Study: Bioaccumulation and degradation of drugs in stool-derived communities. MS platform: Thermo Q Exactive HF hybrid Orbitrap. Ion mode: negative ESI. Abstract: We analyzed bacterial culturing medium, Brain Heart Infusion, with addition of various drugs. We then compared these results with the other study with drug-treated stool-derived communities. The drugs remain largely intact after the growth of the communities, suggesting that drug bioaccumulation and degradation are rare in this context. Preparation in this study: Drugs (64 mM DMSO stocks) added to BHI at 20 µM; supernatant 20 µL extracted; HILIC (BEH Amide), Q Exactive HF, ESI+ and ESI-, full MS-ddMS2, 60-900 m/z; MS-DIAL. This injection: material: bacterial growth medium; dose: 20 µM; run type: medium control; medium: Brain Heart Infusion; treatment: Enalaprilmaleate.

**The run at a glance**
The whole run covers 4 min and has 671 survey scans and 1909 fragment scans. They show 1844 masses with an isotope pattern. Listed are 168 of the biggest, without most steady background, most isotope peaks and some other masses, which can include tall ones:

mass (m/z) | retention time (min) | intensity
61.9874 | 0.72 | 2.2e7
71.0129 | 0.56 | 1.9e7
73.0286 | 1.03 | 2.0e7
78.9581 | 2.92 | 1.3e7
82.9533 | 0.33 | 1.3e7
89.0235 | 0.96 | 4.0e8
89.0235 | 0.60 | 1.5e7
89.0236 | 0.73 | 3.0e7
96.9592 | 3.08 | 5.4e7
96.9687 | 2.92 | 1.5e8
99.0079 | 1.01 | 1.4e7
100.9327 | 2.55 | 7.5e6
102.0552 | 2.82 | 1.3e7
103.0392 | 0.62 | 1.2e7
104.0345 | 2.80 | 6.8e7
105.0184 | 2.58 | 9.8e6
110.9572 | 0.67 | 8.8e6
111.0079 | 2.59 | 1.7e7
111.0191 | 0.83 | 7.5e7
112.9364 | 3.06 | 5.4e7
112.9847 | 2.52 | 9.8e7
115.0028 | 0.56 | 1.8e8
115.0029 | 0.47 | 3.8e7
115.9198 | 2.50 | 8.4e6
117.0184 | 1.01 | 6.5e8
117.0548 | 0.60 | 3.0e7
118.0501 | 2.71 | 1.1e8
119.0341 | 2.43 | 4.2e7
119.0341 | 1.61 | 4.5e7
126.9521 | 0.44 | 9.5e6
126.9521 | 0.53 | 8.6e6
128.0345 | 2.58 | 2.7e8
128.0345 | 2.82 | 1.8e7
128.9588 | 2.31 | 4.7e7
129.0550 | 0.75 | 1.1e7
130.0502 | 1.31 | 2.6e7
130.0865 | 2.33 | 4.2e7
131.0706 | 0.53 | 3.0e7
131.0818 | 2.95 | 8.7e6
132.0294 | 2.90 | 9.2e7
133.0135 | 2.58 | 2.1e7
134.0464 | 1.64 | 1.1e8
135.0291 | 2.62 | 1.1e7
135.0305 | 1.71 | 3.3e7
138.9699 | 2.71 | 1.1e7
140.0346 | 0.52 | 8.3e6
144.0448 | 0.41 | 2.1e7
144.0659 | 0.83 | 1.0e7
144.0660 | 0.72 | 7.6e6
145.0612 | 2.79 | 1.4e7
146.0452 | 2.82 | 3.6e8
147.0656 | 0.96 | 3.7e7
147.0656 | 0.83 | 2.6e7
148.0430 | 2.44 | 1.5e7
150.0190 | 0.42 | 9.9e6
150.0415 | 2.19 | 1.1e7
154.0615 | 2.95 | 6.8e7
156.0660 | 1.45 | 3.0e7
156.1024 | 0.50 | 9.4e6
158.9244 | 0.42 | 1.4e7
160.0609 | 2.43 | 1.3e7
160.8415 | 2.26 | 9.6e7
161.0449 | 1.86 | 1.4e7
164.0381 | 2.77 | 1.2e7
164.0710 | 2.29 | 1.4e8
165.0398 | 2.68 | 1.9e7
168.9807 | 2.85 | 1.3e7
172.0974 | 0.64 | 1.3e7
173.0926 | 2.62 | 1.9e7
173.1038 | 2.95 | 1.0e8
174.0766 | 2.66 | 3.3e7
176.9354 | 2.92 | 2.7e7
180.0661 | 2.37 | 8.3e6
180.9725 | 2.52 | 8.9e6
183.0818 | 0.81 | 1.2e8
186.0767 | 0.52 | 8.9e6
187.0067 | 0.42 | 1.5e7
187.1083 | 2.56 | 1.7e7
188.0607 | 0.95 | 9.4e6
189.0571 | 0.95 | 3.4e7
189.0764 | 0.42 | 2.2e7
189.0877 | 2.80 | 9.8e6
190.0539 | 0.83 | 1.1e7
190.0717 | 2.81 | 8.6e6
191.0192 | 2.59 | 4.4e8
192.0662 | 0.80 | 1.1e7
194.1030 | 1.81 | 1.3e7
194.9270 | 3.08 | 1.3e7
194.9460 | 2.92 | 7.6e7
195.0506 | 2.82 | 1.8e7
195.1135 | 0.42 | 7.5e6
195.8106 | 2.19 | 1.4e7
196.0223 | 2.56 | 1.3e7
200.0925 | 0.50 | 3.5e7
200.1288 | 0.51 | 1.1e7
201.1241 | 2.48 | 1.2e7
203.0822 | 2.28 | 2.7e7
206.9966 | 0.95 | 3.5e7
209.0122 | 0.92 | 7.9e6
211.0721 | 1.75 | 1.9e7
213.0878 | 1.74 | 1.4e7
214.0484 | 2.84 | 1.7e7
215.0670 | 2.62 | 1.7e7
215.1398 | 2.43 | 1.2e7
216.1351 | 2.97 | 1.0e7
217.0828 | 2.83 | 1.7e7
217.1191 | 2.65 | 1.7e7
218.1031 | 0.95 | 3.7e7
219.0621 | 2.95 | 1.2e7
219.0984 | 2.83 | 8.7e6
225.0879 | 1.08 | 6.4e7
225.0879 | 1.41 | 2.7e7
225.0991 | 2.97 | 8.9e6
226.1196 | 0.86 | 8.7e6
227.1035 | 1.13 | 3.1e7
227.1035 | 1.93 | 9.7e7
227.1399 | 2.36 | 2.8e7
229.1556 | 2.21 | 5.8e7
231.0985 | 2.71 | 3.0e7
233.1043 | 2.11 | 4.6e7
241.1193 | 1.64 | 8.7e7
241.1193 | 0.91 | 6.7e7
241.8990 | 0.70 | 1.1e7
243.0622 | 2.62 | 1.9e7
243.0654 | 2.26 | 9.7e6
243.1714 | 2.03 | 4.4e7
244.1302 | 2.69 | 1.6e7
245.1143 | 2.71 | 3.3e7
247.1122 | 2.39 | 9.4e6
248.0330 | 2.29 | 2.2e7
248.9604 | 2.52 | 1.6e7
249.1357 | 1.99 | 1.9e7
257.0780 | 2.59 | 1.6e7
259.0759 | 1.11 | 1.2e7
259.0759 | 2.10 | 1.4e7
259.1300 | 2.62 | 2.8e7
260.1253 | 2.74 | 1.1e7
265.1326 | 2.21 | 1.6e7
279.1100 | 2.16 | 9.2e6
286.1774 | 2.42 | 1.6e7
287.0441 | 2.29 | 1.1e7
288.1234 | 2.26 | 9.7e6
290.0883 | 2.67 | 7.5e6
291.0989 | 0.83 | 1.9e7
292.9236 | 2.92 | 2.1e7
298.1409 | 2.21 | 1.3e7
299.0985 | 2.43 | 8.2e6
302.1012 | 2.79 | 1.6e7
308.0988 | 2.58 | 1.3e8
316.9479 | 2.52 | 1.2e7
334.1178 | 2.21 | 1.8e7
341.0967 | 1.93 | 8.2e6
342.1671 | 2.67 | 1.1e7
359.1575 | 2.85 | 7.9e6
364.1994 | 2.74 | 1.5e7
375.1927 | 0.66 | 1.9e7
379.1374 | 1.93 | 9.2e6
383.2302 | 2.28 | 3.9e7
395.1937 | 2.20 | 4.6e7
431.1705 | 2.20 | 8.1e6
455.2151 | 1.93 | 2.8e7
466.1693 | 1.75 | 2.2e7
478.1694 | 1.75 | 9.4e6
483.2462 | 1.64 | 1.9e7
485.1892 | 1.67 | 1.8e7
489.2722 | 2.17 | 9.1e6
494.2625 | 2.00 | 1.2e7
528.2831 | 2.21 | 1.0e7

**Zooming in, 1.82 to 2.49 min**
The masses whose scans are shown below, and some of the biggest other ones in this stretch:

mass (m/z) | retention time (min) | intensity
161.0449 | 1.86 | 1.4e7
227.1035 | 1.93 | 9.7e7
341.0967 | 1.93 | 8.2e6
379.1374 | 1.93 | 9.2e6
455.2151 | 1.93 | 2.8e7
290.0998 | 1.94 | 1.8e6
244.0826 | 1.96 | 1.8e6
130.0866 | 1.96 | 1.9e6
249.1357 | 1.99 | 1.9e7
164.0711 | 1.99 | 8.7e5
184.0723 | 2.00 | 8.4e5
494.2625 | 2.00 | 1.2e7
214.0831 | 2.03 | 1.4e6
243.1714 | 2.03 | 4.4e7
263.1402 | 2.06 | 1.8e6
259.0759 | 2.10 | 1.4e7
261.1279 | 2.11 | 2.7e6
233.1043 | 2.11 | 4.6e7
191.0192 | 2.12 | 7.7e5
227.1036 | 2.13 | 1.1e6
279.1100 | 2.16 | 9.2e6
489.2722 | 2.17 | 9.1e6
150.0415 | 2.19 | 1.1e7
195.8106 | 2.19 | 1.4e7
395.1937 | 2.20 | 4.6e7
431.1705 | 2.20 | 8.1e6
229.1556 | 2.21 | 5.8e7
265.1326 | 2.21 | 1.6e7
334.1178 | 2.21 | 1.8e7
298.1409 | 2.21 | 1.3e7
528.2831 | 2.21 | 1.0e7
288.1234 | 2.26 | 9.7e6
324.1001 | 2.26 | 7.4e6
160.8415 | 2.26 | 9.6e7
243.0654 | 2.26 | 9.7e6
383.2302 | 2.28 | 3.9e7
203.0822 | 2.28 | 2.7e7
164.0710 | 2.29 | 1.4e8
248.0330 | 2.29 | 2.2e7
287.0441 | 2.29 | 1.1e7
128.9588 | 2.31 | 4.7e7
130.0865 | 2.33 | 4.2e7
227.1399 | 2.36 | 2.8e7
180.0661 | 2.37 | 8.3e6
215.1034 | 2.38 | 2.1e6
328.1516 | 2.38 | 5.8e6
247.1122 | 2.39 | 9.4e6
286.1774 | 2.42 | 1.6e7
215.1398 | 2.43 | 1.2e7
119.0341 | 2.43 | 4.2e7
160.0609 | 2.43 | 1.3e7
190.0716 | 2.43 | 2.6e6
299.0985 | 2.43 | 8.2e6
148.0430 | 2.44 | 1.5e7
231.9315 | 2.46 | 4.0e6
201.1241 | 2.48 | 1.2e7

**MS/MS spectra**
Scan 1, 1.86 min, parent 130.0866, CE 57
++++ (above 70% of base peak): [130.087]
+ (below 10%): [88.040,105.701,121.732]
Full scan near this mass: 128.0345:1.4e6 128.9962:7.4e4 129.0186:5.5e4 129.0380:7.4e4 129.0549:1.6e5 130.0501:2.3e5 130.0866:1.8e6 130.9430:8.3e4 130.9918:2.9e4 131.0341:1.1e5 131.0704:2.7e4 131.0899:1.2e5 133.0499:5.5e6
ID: Ion formula probably C6H12NO2-. This scan alone may not settle the call.

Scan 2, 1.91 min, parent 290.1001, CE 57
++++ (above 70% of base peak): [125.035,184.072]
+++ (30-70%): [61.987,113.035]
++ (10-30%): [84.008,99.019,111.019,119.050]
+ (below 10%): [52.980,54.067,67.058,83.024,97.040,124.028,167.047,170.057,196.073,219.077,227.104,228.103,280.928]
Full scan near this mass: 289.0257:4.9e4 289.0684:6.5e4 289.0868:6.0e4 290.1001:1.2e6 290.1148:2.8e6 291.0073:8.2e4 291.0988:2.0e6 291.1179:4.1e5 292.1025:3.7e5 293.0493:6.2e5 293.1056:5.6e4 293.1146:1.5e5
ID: Tentative formulas, best first: C10H16N3O7- 0.13. The spectrum may be mixed.

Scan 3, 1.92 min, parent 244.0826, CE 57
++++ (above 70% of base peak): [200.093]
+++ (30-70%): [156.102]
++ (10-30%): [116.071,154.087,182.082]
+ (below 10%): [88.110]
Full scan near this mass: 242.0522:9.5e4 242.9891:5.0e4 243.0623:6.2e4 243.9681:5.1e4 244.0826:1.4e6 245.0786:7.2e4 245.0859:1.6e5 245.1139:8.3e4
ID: Ion C10H14NO6-, likely [M-H]- of C10H15NO6; structure open.
Annotated peaks: m/z 200.093 C9H14NO4-; m/z 182.082 C9H12NO3-; m/z 156.102 C8H14NO2-; m/z 154.087 C8H12NO2-; m/z 116.071 C5H10NO2-

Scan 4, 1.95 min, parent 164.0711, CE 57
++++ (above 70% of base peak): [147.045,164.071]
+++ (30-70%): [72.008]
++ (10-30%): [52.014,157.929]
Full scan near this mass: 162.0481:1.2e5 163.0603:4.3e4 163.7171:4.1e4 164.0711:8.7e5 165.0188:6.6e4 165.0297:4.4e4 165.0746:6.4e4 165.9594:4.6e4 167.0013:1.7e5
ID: Ion C9H10NO2-, likely [M-H]- of C9H11NO2; structure open.
Structure candidates for C9H11NO2 [M-H]-, most likely first: Phenylalanine, NC(Cc1ccccc1)C(=O)O (0.36); not listed (0.64)
Annotated peaks: m/z 164.071 C9H10NO2- (precursor); m/z 147.045 C9H7O2-; m/z 72.008 C2H2NO2-

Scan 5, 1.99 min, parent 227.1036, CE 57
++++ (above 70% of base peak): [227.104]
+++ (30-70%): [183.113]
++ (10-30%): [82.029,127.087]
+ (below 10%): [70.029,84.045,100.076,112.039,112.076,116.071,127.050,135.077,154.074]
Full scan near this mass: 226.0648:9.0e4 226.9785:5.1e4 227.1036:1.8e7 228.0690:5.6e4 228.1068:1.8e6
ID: Composition C10H15N2O4-; not identified further.
Annotated peaks: m/z 227.104 C10H15N2O4- (precursor); m/z 183.113 C9H15N2O2-; m/z 127.087 C6H11N2O-; m/z 116.071 C5H10NO2-; m/z 112.039 C5H6NO2-; m/z 82.029 C4H4NO-

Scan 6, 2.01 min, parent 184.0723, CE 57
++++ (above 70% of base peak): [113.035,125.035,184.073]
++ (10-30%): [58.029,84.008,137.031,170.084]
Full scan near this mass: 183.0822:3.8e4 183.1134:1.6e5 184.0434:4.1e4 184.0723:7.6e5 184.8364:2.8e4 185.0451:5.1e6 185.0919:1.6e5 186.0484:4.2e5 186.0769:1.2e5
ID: Composition C7H10N3O3-; not identified further. Class: Carboxylic acids and derivatives.
Annotated peaks: m/z 184.073 C7H10N3O3- (precursor); m/z 125.035 C5H5N2O2-; m/z 113.035 C4H5N2O2-; m/z 84.008 C3H2NO2-; m/z 58.029 C2H4NO-

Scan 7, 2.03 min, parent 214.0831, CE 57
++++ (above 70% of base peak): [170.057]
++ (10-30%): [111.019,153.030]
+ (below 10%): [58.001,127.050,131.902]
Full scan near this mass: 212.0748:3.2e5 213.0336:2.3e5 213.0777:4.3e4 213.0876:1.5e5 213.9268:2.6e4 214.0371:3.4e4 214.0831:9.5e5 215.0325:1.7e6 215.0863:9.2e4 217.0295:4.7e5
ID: Ion C8H12N3O4-, likely [M-H]- of C8H13N3O4; structure open.
Annotated peaks: m/z 170.057 C6H8N3O3-; m/z 153.030 C6H5N2O3-; m/z 127.050 C5H7N2O2-; m/z 111.019 C4H3N2O2-

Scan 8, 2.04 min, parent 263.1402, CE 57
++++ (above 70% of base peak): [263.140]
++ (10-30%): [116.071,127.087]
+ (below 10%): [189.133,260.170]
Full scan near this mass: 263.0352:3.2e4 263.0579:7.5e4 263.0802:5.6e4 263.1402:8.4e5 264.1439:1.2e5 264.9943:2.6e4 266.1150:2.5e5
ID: [M-H]- of C14H20N2O3; a weak lead is Phenylalanylvaline, CC(C)C(NC(=O)C(N)Cc1ccccc1)C(=O)O or something close to it.
Structure candidates for C14H20N2O3 [M-H]-, most likely first: Phenylalanylvaline, CC(C)C(NC(=O)C(N)Cc1ccccc1)C(=O)O (0.42); not listed (0.58)
Annotated peaks: m/z 263.140 C14H19N2O3- (precursor); m/z 127.087 C6H11N2O-; m/z 116.071 C5H10NO2-

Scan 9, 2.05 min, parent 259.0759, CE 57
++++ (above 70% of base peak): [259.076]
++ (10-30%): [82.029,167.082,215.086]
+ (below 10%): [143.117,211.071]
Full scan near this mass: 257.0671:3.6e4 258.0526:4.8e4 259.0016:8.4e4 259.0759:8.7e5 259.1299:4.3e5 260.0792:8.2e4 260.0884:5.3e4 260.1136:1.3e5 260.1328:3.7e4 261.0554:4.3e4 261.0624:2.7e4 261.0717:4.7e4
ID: [M-H]- of C10H16N2O4S; probably PyroGlu-Met, CSCCC(NC(=O)C1CCC(=O)N1)C(=O)O or a near isomer. Class: Carboxylic acids and derivatives.
Annotated peaks: m/z 259.076 C10H15N2O4S- (precursor); m/z 215.086 C9H15N2O2S-; m/z 211.071 C9H11N2O4-; m/z 167.082 C8H11N2O2-; m/z 143.117 C7H15N2O-; m/z 82.029 C4H4NO-

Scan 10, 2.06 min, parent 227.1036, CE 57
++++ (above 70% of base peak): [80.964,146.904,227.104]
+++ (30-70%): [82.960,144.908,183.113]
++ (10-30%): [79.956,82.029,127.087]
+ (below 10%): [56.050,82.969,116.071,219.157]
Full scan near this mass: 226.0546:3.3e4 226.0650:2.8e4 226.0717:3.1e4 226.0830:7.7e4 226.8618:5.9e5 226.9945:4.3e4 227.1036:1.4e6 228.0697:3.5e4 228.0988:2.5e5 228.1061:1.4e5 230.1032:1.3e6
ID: Composition C10H15N2O4-; not identified further. Much of the strong signal is not assigned to this ion.

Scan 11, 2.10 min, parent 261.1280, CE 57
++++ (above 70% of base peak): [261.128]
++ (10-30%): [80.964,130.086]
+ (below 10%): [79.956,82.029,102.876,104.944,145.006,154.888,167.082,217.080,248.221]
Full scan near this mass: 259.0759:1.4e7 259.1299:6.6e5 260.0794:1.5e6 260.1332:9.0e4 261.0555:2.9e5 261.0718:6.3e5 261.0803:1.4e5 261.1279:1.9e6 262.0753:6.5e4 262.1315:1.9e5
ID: Ion formula probably C11H21N2O3S-.
Structure candidates for C11H22N2O3S [M-H]-, most likely first: methionylisoleucine, CCC(C)C(NC(=O)C(N)CCSC)C(=O)O (0.15); Met-Leu, CSCCC(N)C(=O)NC(CC(C)C)C(=O)O (0.07); not listed (0.78)
Annotated peaks: m/z 261.128 C11H21N2O3S- (precursor); m/z 167.082 C8H11N2O2-; m/z 145.006 C4H5N2O2S-; m/z 130.086 C6H12NO2-; m/z 82.029 C4H4NO-; m/z 80.964 HO3S-

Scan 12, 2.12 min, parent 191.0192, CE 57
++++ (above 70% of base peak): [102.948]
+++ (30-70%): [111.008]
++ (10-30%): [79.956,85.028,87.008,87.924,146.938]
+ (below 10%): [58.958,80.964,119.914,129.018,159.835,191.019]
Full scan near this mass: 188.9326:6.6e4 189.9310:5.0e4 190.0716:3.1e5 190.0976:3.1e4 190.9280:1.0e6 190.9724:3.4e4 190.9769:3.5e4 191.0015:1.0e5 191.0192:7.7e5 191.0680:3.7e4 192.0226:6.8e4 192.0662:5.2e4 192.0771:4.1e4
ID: Composition C6H7O7-; not identified further. Much of the strong signal is not assigned to this ion. The spectrum may be mixed.

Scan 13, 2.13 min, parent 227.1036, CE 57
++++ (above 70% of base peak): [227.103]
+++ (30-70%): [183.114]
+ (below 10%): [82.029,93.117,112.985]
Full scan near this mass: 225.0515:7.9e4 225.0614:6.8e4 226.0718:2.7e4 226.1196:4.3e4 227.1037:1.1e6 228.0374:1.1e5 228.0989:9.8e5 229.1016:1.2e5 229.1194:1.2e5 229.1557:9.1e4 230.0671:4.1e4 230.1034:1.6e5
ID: [M-H]- of C10H16N2O4; a weak lead is Pyroglutamylvaline, CC(C)C(NC(=O)C1CCC(=O)N1)C(=O)O or something close to it. Class: Carboxylic acids and derivatives. This scan alone may not settle the call.
Annotated peaks: m/z 227.103 C10H15N2O4- (precursor); m/z 183.114 C9H15N2O2-; m/z 82.029 C4H4NO-

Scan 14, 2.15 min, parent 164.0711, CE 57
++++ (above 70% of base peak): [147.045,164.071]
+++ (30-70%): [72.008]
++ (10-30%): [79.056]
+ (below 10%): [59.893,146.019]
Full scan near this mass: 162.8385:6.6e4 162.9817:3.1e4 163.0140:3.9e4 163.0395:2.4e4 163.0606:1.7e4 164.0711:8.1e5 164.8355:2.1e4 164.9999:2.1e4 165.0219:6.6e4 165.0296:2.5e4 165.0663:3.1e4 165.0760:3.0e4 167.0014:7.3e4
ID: [M-H]- of C9H11NO2; a weak lead is Phenylalanine, NC(Cc1ccccc1)C(=O)O or something close to it.
Structure candidates for C9H11NO2 [M-H]-, most likely first: Phenylalanine, NC(Cc1ccccc1)C(=O)O (0.41); not listed (0.59)
Annotated peaks: m/z 164.071 C9H10NO2- (precursor); m/z 147.045 C9H7O2-; m/z 79.056 C6H7-; m/z 72.008 C2H2NO2-

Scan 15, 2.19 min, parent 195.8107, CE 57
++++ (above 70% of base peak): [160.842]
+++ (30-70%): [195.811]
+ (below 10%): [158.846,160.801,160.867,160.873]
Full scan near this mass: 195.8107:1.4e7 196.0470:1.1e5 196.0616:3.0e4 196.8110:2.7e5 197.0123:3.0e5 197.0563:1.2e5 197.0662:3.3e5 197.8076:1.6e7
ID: Likely inorganic or metal-containing ion. This scan alone may not settle the call.

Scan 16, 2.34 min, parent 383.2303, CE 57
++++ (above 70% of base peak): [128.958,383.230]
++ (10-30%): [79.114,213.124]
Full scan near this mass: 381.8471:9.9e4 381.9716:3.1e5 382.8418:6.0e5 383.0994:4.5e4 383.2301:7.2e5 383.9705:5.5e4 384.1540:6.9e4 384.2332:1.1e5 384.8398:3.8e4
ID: Composition C18H31N4O5-; not identified further. This scan alone may not settle the call. Much of the strong signal is not assigned to this ion.

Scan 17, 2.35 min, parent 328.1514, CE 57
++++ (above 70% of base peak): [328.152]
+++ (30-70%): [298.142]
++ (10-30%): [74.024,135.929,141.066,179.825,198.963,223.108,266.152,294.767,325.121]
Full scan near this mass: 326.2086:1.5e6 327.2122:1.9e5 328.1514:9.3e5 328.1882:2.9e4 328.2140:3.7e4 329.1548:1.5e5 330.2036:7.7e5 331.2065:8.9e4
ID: Ion formula probably C14H22N3O6-. This scan alone may not settle the call.

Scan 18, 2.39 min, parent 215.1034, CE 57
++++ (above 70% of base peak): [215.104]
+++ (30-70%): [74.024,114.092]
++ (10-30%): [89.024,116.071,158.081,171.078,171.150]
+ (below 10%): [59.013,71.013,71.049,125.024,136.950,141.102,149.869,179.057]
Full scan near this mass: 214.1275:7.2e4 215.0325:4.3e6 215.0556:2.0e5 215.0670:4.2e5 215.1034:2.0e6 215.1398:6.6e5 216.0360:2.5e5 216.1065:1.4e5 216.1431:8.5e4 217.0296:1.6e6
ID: Ion C9H15N2O4-, likely [M-H]- of C9H16N2O4; structure open. The spectrum may be mixed.
Annotated peaks: m/z 215.104 C9H15N2O4- (precursor); m/z 171.078 C7H11N2O3-; m/z 158.081 C7H12NO3-; m/z 141.102 C7H13N2O-; m/z 125.024 C6H5O3-; m/z 116.071 C5H10NO2-; m/z 114.092 C6H12NO-; m/z 89.024 C3H5O3-; m/z 74.024 C2H4NO2-; m/z 71.049 C4H7O-; m/z 71.013 C3H3O2-; m/z 59.013 C2H3O2-

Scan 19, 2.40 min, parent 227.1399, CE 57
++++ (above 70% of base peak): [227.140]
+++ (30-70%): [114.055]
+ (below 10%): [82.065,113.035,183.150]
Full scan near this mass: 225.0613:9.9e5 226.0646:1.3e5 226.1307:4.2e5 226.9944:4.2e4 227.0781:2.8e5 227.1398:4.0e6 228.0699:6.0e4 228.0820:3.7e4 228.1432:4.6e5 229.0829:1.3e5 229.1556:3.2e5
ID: [M-H]- of C11H20N2O3; probably Leucylproline, CC(C)CC(N)C(=O)N1CCCC1C(=O)O or a near isomer. Class: Carboxylic acids and derivatives.
Annotated peaks: m/z 227.140 C11H19N2O3- (precursor); m/z 183.150 C10H19N2O-; m/z 114.055 C5H8NO2-; m/z 113.035 C4H5N2O2-; m/z 82.065 C5H8N-

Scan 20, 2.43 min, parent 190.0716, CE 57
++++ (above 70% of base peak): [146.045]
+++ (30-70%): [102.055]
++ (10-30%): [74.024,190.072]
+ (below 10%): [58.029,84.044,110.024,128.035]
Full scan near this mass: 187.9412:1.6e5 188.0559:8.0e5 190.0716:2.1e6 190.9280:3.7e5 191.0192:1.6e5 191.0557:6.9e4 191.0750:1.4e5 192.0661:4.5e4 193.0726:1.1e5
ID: Tentatively N-lactoylthreonine, CC(O)C(=O)NC(C(=O)O)C(C)O (C7H13NO5, [M-H]-). Class: Carboxylic acids and derivatives.
Structure candidates for C7H13NO5 [M-H]-, most likely first: N-lactoylthreonine, CC(O)C(=O)NC(C(=O)O)C(C)O (0.67); not listed (0.33)
Annotated peaks: m/z 190.072 C7H12NO5- (precursor); m/z 146.045 C5H8NO4-; m/z 128.035 C5H6NO3-; m/z 110.024 C5H4NO2-; m/z 102.055 C4H8NO2-; m/z 84.044 C4H6NO-; m/z 74.024 C2H4NO2-; m/z 58.029 C2H4NO-

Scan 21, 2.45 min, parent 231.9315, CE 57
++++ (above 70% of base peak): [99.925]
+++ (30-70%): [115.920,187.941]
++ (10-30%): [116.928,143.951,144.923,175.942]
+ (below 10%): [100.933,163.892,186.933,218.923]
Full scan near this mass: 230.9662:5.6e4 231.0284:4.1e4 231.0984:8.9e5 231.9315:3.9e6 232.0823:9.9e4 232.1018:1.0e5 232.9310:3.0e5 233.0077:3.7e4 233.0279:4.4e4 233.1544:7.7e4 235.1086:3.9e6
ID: Likely inorganic or metal-containing ion.

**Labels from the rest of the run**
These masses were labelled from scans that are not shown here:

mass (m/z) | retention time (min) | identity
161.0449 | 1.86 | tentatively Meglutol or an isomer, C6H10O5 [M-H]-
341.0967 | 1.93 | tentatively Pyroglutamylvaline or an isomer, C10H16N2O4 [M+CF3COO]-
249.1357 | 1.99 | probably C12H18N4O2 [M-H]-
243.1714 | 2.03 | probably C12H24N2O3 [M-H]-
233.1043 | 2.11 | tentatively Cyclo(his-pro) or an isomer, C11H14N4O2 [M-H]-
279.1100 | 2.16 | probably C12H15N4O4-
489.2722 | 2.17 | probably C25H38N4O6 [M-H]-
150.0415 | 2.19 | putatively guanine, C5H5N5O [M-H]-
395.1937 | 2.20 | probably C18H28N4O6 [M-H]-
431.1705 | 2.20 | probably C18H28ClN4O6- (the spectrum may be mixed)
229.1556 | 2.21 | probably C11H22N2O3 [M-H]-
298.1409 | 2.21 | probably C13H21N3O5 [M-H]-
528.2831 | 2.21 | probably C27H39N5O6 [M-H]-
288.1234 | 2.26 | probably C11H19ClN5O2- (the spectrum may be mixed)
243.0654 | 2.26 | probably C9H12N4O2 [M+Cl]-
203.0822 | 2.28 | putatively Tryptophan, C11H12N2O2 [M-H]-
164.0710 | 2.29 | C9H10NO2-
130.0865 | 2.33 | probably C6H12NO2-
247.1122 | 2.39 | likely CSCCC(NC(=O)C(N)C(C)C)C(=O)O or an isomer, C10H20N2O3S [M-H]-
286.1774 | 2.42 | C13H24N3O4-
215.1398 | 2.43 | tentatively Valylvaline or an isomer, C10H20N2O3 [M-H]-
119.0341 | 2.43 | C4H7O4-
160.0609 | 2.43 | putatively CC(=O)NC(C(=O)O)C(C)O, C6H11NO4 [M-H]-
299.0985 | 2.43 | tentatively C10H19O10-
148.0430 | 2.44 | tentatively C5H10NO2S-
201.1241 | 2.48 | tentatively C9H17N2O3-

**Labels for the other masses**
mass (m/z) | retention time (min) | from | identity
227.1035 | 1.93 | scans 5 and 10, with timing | probably [M-H]- of the molecule that gives 341.0967 (tentatively Pyroglutamylvaline or an isomer)
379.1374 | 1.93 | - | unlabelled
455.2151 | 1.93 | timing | probably [2M-H]- of the molecule that gives 341.0967 (tentatively Pyroglutamylvaline or an isomer)
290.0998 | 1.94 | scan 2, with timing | probably [M+NO3]- of the molecule that gives 341.0967 (tentatively Pyroglutamylvaline or an isomer)
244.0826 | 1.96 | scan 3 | probably C10H15NO6 [M-H]-
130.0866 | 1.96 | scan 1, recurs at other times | tentatively C6H12NO2- (perhaps background, or a peak's tail)
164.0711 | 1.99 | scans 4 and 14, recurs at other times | tentatively Phenylalanine or an isomer, C9H11NO2 [M-H]- (perhaps background, or a peak's tail)
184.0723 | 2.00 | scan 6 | C7H10N3O3-
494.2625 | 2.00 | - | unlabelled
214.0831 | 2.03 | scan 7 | probably C8H13N3O4 [M-H]-
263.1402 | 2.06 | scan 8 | tentatively Phenylalanylvaline or an isomer, C14H20N2O3 [M-H]-
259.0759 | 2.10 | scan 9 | likely PyroGlu-Met or an isomer, C10H16N2O4S [M-H]-
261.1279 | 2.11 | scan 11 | tentatively C11H21N2O3S-
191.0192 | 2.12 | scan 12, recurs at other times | probably C6H7O7- (the spectrum may be mixed) (perhaps background, or a peak's tail)
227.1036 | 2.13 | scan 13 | tentatively Pyroglutamylvaline or an isomer, C10H16N2O4 [M-H]-
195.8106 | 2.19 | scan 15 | probably an inorganic or metal-containing ion
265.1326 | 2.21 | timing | probably [M+Cl]- of the molecule that gives 229.1556 (C11H22N2O3)
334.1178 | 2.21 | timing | probably [M+Cl]- of the molecule that gives 298.1409 (C13H21N3O5)
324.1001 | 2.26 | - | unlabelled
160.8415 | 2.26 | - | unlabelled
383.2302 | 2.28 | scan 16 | probably C18H31N4O5- (the spectrum may be mixed)
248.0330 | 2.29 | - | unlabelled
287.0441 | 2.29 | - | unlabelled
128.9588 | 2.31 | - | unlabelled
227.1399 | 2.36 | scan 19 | likely Leucylproline or an isomer, C11H20N2O3 [M-H]-
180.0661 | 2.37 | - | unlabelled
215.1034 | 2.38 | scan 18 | probably C9H16N2O4 [M-H]- (the spectrum may be mixed)
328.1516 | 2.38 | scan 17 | tentatively C14H22N3O6-
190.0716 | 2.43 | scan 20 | tentatively N-lactoylthreonine, C7H13NO5 [M-H]-
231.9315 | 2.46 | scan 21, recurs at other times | probably an inorganic or metal-containing ion (perhaps background, or a peak's tail)

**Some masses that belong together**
- At 1.93 min, 4 masses probably come from one molecule, tentatively Pyroglutamylvaline or an isomer (C10H16N2O4): 341.0967 [M+CF3COO]-, 227.1035 [M-H]-, 290.0998 [M+NO3]- and 455.2151 [2M-H]-.
- At 2.21 min, 2 masses probably come from one molecule, C11H22N2O3: 229.1556 [M-H]- and 265.1326 [M+Cl]-.
- At 2.21 min, 2 masses probably come from one molecule, C13H21N3O5: 298.1409 [M-H]- and 334.1178 [M+Cl]-.